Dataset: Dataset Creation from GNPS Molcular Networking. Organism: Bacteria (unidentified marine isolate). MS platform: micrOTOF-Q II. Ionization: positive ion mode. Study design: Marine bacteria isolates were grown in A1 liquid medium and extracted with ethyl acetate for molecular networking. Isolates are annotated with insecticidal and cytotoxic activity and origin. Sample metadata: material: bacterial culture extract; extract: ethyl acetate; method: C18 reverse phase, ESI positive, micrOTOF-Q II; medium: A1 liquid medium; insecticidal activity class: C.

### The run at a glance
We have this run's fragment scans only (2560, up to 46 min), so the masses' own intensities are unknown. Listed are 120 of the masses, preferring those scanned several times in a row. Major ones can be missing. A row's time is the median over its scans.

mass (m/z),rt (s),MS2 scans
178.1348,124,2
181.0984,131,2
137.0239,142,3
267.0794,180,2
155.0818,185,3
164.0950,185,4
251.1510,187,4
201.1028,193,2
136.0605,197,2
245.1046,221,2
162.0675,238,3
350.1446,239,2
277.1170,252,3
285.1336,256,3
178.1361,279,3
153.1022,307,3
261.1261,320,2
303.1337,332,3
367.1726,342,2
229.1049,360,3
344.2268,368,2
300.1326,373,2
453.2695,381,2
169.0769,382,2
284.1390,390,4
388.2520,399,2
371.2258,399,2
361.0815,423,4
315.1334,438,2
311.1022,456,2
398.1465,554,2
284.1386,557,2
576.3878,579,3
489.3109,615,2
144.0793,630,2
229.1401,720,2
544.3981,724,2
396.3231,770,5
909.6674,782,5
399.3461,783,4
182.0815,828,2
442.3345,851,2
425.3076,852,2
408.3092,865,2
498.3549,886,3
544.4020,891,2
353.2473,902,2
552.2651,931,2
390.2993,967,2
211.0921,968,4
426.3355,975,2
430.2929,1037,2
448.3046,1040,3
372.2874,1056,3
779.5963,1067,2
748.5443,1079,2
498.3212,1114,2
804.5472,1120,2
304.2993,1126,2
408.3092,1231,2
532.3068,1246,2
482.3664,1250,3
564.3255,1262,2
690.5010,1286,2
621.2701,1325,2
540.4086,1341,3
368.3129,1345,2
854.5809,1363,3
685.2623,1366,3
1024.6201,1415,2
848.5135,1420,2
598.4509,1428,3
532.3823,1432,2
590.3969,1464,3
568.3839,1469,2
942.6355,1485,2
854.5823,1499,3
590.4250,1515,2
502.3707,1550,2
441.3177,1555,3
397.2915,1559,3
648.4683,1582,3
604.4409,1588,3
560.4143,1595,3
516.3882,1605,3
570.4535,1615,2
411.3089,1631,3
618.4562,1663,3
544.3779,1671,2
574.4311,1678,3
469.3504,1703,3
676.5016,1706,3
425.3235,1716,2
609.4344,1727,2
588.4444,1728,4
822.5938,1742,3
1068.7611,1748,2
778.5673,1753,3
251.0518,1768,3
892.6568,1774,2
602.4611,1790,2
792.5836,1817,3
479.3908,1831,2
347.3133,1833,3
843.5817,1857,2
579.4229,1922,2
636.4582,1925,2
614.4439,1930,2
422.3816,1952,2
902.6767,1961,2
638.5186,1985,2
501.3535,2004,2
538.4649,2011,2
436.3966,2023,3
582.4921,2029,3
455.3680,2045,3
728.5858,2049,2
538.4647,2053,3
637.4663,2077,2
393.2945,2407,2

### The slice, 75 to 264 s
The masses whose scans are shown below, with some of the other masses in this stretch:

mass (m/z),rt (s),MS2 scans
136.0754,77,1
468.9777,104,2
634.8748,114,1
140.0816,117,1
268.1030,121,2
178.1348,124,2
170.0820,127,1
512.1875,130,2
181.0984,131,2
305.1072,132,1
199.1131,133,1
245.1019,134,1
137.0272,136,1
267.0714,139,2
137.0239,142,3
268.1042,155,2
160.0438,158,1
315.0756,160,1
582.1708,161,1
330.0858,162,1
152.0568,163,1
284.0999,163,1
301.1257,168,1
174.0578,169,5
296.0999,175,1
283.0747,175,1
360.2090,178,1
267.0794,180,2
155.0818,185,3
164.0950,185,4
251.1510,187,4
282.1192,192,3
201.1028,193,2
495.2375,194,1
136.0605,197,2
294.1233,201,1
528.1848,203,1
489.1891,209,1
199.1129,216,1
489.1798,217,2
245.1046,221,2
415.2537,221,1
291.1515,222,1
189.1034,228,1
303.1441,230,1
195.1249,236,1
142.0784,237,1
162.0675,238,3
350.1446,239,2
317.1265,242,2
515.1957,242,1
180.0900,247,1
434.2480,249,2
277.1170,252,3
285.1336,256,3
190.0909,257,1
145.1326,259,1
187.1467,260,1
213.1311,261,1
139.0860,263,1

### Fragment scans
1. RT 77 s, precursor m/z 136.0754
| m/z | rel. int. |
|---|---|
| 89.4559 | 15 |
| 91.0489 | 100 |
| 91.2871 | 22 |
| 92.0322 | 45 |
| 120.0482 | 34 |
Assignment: Best ion formula, uncertain: C8H10NO+. Some main peaks are unassigned, so the spectrum may be mixed.

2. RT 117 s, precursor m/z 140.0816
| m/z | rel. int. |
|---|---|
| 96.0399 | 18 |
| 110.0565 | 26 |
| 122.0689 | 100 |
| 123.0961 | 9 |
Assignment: C6H10N3O+; most likely C6H9N3O as [M+H]+. No structure assigned.
Possible structures for C6H9N3O [M+H]+ (probability): 4-Amino-5-hydroxymethyl-2-methylpyrimidine, Cc1ncc(CO)c(=N)[nH]1, p=41%; Nc1ccc(CO)c(N)n1 (in silico), p=4%; something else, p=55%
Annotated peaks: m/z 122.0689 C6H8N3+ (loss of H2O)

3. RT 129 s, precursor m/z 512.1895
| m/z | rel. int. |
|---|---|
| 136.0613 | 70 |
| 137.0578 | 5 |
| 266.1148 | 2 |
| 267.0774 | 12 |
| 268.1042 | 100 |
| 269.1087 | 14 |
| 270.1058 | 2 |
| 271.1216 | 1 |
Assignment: Candidate ion formulas, none certain: C20H35NO12P+, score 0.22; C25H31NNaO9+, score 0.13.

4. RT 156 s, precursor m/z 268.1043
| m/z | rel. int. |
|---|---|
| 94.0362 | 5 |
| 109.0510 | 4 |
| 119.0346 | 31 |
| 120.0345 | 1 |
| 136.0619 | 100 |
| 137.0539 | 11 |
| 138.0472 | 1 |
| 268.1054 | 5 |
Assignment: [M+H]+ of C10H13N5O4, probably Adenosine, Nc1ncnc2c1ncn2C1OC(CO)C(O)C1O. Likely class: Purine nucleosides.
Possible structures for C10H13N5O4 [M+H]+ (probability): Adenosine, Nc1ncnc2c1ncn2C1OC(CO)C(O)C1O, p=83%; something else, p=17%
Annotated peaks: m/z 136.0619 C5H6N5+ protonated adenine; m/z 137.0539 C3H9N2O4+; m/z 268.1054 C10H14N5O4+ (precursor)

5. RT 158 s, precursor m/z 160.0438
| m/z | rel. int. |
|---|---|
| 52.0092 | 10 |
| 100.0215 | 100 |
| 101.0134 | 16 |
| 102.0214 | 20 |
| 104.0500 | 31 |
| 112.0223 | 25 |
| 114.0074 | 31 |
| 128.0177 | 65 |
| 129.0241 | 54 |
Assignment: Neutral losses: CH4O to 128.0177, C2H4O2 to 100.0215. Candidate ion formulas, none certain: C6H10NO2S+, score 0.44.

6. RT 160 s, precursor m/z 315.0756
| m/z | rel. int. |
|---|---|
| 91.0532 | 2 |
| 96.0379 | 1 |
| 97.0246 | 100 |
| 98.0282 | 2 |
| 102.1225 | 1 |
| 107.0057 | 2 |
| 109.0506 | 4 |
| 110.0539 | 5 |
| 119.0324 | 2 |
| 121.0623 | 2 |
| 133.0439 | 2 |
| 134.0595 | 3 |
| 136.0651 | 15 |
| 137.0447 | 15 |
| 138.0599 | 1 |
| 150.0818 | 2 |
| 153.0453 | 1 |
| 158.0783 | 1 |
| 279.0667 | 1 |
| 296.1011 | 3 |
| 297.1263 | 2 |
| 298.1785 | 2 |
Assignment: Composition C11H15N4O5S+; not identified further. Some main peaks are unassigned, so the spectrum may be mixed.

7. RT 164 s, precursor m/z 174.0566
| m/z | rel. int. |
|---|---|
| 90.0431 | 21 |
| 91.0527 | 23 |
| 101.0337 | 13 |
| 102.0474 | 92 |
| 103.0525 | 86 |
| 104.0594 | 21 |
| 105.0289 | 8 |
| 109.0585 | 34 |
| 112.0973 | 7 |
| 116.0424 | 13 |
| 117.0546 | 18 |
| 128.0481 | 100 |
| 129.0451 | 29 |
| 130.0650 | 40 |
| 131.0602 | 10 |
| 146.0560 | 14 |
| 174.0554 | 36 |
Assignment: Neutral losses: CO2 to 130.0650. Candidate ion formulas, none certain: C10H8NO2+, score 0.74. The first would be C10H7NO2 as [M+H]+. If C10H8NO2+: assigned product ions: 130.0650 C9H8N+, 128.0481 C9H6N+, 103.0525 C8H7+, 91.0527 C7H7+. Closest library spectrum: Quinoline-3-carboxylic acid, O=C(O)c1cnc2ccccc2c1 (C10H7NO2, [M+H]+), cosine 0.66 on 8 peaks; too weak to name it.

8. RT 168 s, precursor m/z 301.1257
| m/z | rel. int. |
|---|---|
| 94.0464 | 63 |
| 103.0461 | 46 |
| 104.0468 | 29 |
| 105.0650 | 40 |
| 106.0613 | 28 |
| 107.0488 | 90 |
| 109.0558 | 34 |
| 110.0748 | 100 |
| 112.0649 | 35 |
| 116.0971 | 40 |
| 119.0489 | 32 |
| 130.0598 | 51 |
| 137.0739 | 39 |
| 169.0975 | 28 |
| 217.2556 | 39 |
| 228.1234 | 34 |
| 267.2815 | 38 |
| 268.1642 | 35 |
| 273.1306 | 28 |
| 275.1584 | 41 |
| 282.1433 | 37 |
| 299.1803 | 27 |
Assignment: Neutral losses: CO to 273.1306.

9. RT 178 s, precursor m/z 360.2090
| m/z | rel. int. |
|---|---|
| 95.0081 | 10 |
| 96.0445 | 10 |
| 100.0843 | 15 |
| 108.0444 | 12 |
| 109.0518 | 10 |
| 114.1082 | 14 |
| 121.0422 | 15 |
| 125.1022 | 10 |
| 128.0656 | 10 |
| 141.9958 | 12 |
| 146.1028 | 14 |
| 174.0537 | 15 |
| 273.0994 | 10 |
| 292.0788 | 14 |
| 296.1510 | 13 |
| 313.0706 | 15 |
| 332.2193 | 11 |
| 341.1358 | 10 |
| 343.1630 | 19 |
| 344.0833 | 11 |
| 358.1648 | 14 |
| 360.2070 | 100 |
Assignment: No annotation.

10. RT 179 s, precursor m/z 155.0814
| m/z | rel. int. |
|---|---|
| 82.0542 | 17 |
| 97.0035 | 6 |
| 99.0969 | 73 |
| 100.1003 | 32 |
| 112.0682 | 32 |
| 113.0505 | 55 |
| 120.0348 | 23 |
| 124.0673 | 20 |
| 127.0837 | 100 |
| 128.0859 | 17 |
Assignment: Best ion formula, uncertain: C7H11N2O2+. A better scan would help confirm this. Some main peaks are unassigned, so the spectrum may be mixed.

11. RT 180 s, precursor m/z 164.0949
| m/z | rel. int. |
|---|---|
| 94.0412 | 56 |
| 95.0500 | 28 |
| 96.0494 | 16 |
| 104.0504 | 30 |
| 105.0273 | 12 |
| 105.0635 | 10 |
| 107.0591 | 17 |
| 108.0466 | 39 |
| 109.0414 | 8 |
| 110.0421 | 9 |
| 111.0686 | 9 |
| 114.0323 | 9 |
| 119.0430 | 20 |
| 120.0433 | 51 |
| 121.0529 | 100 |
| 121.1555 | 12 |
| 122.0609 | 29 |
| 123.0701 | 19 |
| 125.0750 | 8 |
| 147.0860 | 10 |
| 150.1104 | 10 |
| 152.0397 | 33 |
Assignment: Unknown.

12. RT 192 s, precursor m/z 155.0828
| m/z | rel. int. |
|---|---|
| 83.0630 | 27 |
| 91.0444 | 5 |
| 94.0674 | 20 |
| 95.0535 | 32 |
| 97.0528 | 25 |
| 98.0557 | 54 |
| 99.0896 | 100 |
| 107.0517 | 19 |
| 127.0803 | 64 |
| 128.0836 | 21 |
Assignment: Best ion formula, uncertain: C7H11N2O2+. A better scan would help confirm this. Some main peaks are unassigned, so the spectrum may be mixed.

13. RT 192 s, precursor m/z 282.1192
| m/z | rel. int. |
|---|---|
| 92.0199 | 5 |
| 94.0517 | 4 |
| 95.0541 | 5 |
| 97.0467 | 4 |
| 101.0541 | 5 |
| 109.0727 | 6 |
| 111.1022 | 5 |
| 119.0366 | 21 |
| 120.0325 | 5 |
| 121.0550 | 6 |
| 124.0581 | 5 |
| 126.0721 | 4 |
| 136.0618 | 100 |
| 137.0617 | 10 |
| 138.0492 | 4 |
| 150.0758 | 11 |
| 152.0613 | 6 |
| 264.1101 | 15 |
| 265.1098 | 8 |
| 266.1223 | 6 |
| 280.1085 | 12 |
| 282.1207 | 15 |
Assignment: Best ion formula, uncertain: C11H16N5O4+.
Annotated peaks: m/z 136.0618 C5H6N5+; m/z 264.1101 C11H14N5O3+ (loss of H2O); m/z 282.1207 C11H16N5O4+ (precursor)

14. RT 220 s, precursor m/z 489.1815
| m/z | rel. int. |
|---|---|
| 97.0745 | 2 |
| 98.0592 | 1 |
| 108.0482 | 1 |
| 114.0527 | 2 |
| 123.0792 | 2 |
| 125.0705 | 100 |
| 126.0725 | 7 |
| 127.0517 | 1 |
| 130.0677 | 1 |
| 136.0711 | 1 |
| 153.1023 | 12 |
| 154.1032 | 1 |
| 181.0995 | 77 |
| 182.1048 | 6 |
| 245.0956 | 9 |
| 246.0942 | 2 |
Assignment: Best ion formula, uncertain: C20H33N4O6S2+.
Annotated peaks: m/z 125.0705 C6H9N2O+; m/z 153.1023 C8H13N2O+

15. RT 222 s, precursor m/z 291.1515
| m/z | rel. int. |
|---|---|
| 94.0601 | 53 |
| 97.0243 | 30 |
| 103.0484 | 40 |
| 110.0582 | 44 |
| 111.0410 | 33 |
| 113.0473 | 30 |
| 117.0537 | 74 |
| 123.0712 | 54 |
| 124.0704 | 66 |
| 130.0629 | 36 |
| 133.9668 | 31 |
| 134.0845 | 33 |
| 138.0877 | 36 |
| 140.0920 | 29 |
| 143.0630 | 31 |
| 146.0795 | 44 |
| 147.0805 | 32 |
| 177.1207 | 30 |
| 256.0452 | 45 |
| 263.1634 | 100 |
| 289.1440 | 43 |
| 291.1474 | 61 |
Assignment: Small ions: 146.0795 C6H12NO3+, 117.0537 C5H9O3+, 103.0484 C3H7N2O2+.

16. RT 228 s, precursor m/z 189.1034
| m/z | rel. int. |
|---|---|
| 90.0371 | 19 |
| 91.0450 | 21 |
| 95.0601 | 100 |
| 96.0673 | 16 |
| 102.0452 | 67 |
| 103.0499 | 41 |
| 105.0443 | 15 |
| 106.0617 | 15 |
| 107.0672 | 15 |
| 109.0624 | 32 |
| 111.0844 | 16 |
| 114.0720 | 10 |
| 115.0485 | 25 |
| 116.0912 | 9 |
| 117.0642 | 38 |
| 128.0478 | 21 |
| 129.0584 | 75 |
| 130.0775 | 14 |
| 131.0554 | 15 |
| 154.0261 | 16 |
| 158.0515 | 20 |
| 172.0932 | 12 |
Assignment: Candidate ion formulas, none certain: C11H13N2O+, score 0.62. The first would be C11H12N2O as [M+H]+. If C11H13N2O+: peaks explained: 128.0478 C9H6N+, 109.0624 C7H9O+, 105.0443 C6H5N2+, 95.0601 C5H7N2+.

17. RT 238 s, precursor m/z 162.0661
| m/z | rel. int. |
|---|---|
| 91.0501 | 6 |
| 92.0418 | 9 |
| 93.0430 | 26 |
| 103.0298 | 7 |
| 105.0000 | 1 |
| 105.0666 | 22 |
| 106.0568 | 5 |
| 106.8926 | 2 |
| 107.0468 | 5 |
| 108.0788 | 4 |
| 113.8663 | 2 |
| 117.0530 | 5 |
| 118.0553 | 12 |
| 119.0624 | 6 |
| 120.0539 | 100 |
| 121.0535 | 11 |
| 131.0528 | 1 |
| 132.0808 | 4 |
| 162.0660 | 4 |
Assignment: Best ion formula, uncertain: C8H8N3O+. This spectrum alone may not be enough to confirm it.
Annotated peaks: m/z 93.0430 C5H5N2+ (loss of C3H3NO); m/z 120.0539 C6H6N3+ (loss of C2H2O); m/z 162.0660 C8H8N3O+ (precursor)

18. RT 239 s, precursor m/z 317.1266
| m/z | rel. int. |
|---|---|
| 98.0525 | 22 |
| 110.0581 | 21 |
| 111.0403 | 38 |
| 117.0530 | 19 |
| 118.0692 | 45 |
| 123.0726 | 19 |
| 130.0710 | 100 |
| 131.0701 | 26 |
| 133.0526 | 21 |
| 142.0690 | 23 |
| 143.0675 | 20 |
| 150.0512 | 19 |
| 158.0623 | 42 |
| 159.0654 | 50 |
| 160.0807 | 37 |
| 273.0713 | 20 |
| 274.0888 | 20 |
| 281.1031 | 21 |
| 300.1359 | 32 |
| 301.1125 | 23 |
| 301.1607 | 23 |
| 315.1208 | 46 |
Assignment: Neutral losses: 2 H2O to 281.1031. Small ions: 117.0530 C5H9O3+.

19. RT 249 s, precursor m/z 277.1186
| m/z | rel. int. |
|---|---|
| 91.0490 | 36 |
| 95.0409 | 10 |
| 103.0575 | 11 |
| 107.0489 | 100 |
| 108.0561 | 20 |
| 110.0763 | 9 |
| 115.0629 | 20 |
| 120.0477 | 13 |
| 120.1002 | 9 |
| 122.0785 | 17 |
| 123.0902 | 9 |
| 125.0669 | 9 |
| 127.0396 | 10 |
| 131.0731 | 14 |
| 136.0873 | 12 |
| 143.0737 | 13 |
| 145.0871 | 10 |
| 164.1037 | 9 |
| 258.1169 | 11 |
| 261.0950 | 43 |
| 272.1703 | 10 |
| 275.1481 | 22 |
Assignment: [M+H]+ of C14H16N2O4; a weak lead is cyclo(3-Hydroxy-Pro-Tyr), O=C1NC(Cc2ccc(O)cc2)C(=O)N2CC(O)CC12 or something close to it. Likely class: Carboxylic acids and derivatives. A better scan would help confirm this.
Possible structures for C14H16N2O4 [M+H]+ (probability): cyclo(3-Hydroxy-Pro-Tyr), O=C1NC(Cc2ccc(O)cc2)C(=O)N2CC(O)CC12, p=35%; something else, p=65%
Annotated peaks: m/z 91.0490 C2H7N2O2+; m/z 107.0489 C7H7O+; m/z 123.0902 C7H11N2+; m/z 127.0396 C6H7O3+

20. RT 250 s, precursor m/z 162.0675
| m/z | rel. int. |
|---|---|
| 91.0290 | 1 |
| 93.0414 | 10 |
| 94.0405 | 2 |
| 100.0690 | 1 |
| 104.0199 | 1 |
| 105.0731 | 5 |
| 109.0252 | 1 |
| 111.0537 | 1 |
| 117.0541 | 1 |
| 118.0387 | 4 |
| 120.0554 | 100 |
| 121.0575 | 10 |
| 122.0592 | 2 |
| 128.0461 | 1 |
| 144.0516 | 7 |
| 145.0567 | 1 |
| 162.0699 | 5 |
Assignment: C8H8N3O+; most likely C8H7N3O as [M+H]+. No structure assigned.
Possible structures for C8H7N3O [M+H]+ (probability): 4-Acetylimidazo[4,5-c]pyridine, CC(=O)c1nccc2nc[nH]c12, p=13%; 1-(7H-pyrrolo[2,3-d]pyrimidin-2-yl)ethanone, CC(=O)c1ncc2cc[nH]c2n1, p=6%; something else, p=81%
Annotated peaks: m/z 118.0387 C6H4N3+ (loss of C2H4O); m/z 120.0554 C6H6N3+ (loss of C2H2O)

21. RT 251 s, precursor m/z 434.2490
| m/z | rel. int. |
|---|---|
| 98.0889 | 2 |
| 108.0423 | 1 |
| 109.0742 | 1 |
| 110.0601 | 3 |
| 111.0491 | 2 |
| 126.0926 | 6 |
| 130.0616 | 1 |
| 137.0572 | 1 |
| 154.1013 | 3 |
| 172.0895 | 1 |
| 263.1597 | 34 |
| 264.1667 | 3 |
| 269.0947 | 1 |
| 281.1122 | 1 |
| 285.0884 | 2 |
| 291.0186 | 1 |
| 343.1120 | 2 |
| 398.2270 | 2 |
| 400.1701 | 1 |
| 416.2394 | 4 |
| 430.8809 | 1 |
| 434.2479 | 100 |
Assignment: Neutral losses: H2O to 416.2394. Small ions: 126.0926 C7H12NO+.

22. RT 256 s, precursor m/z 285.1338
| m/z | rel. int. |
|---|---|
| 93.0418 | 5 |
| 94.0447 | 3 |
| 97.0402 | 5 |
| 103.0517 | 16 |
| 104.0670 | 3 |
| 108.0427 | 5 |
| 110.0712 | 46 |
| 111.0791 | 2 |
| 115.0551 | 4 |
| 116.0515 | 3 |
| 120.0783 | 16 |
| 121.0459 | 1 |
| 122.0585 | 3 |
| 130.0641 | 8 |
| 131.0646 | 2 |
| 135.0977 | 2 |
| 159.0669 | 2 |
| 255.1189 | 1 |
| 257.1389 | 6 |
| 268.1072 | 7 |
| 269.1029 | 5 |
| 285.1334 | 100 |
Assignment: Best ion formula, uncertain: C15H17N4O2+. Likely class: Carboxylic acids and derivatives.
Annotated peaks: m/z 97.0402 C4H5N2O+; m/z 108.0427 C6H6NO+; m/z 110.0712 C5H8N3+; m/z 115.0551 C9H7+; m/z 120.0783 C8H10N+; m/z 122.0585 C7H8NO+; m/z 130.0641 C9H8N+; m/z 257.1389 C14H17N4O+ (loss of CO); m/z 268.1072 C15H14N3O2+ (loss of NH3); m/z 269.1029 C14H13N4O2+ (loss of CH4); m/z 285.1334 C15H17N4O2+ (precursor)

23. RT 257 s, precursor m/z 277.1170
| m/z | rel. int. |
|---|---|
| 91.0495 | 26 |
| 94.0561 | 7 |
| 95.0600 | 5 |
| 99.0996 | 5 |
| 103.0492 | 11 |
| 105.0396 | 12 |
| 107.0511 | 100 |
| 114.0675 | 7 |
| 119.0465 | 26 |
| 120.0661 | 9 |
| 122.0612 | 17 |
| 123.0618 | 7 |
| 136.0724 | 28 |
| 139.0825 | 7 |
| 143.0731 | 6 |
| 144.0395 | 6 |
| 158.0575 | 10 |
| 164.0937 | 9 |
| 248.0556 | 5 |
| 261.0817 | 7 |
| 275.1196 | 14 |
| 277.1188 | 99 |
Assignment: Composition C14H17N2O4+; not identified further. A better scan would help confirm this.

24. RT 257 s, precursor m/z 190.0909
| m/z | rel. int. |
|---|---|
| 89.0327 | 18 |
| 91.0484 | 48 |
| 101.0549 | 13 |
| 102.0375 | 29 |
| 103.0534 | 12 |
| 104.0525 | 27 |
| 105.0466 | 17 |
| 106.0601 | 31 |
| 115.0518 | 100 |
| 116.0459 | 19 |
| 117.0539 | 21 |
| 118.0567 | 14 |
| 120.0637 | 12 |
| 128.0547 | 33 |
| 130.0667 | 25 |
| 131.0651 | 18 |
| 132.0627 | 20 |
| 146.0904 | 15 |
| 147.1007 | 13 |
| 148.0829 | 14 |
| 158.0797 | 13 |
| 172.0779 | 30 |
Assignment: Neutral losses: H2O to 172.0779. Small ions: 120.0637 C4H10NO3+.

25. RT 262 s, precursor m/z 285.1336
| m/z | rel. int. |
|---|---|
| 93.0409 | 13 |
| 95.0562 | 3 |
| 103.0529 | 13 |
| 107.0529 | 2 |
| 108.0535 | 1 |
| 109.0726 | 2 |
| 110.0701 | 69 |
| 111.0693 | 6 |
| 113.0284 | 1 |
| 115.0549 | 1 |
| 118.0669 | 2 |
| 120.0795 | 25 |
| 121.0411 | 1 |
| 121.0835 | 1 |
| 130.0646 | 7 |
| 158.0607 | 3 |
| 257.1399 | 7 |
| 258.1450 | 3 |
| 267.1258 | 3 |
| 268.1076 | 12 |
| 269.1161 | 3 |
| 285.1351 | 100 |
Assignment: Best ion formula, uncertain: C15H17N4O2+. Likely class: Carboxylic acids and derivatives.
Annotated peaks: m/z 103.0529 C8H7+; m/z 110.0701 C5H8N3+; m/z 120.0795 C8H10N+; m/z 130.0646 C9H8N+; m/z 158.0607 C10H8NO+; m/z 257.1399 C14H17N4O+ (loss of CO); m/z 267.1258 C15H15N4O+ (loss of H2O); m/z 268.1076 C15H14N3O2+ (loss of NH3); m/z 285.1351 C15H17N4O2+ (precursor)

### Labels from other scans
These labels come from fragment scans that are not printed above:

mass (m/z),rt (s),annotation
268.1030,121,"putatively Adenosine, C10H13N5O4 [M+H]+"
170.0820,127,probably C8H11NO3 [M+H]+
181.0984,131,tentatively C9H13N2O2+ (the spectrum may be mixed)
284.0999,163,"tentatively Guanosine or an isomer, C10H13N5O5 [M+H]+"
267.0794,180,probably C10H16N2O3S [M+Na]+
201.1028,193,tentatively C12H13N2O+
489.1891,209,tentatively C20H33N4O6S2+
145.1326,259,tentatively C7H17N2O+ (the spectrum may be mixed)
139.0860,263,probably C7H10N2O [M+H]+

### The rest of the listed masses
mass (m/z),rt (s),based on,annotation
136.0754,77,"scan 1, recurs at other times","tentatively C8H10NO+ (the spectrum may be mixed) (perhaps background, or a peak's tail)"
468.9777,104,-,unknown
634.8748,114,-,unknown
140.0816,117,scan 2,probably C6H9N3O [M+H]+
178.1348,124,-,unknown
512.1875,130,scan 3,unknown
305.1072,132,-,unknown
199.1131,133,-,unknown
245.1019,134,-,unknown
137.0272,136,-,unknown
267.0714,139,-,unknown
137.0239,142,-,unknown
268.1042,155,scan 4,"likely Adenosine, C10H13N5O4 [M+H]+"
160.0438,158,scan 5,unknown
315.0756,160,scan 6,probably C11H15N4O5S+ (the spectrum may be mixed)
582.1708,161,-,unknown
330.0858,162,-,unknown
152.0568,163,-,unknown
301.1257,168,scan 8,unknown
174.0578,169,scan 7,unknown
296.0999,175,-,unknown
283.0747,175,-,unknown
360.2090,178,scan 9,unknown
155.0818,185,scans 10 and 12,tentatively C7H11N2O2+ (the spectrum may be mixed)
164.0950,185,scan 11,unknown
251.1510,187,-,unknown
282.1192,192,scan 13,tentatively C11H16N5O4+
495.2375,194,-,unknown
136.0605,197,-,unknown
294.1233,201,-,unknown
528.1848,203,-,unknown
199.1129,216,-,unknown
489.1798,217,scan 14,tentatively C20H33N4O6S2+
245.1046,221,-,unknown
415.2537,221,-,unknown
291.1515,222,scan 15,unknown
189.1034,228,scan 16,unknown
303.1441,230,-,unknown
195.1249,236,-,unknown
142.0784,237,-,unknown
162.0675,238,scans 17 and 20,probably C8H7N3O [M+H]+
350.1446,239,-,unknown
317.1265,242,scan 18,unknown
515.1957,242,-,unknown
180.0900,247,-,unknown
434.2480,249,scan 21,unknown
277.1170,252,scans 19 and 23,"tentatively cyclo(3-Hydroxy-Pro-Tyr) or an isomer, C14H16N2O4 [M+H]+"
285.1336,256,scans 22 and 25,tentatively C15H17N4O2+
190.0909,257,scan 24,unknown
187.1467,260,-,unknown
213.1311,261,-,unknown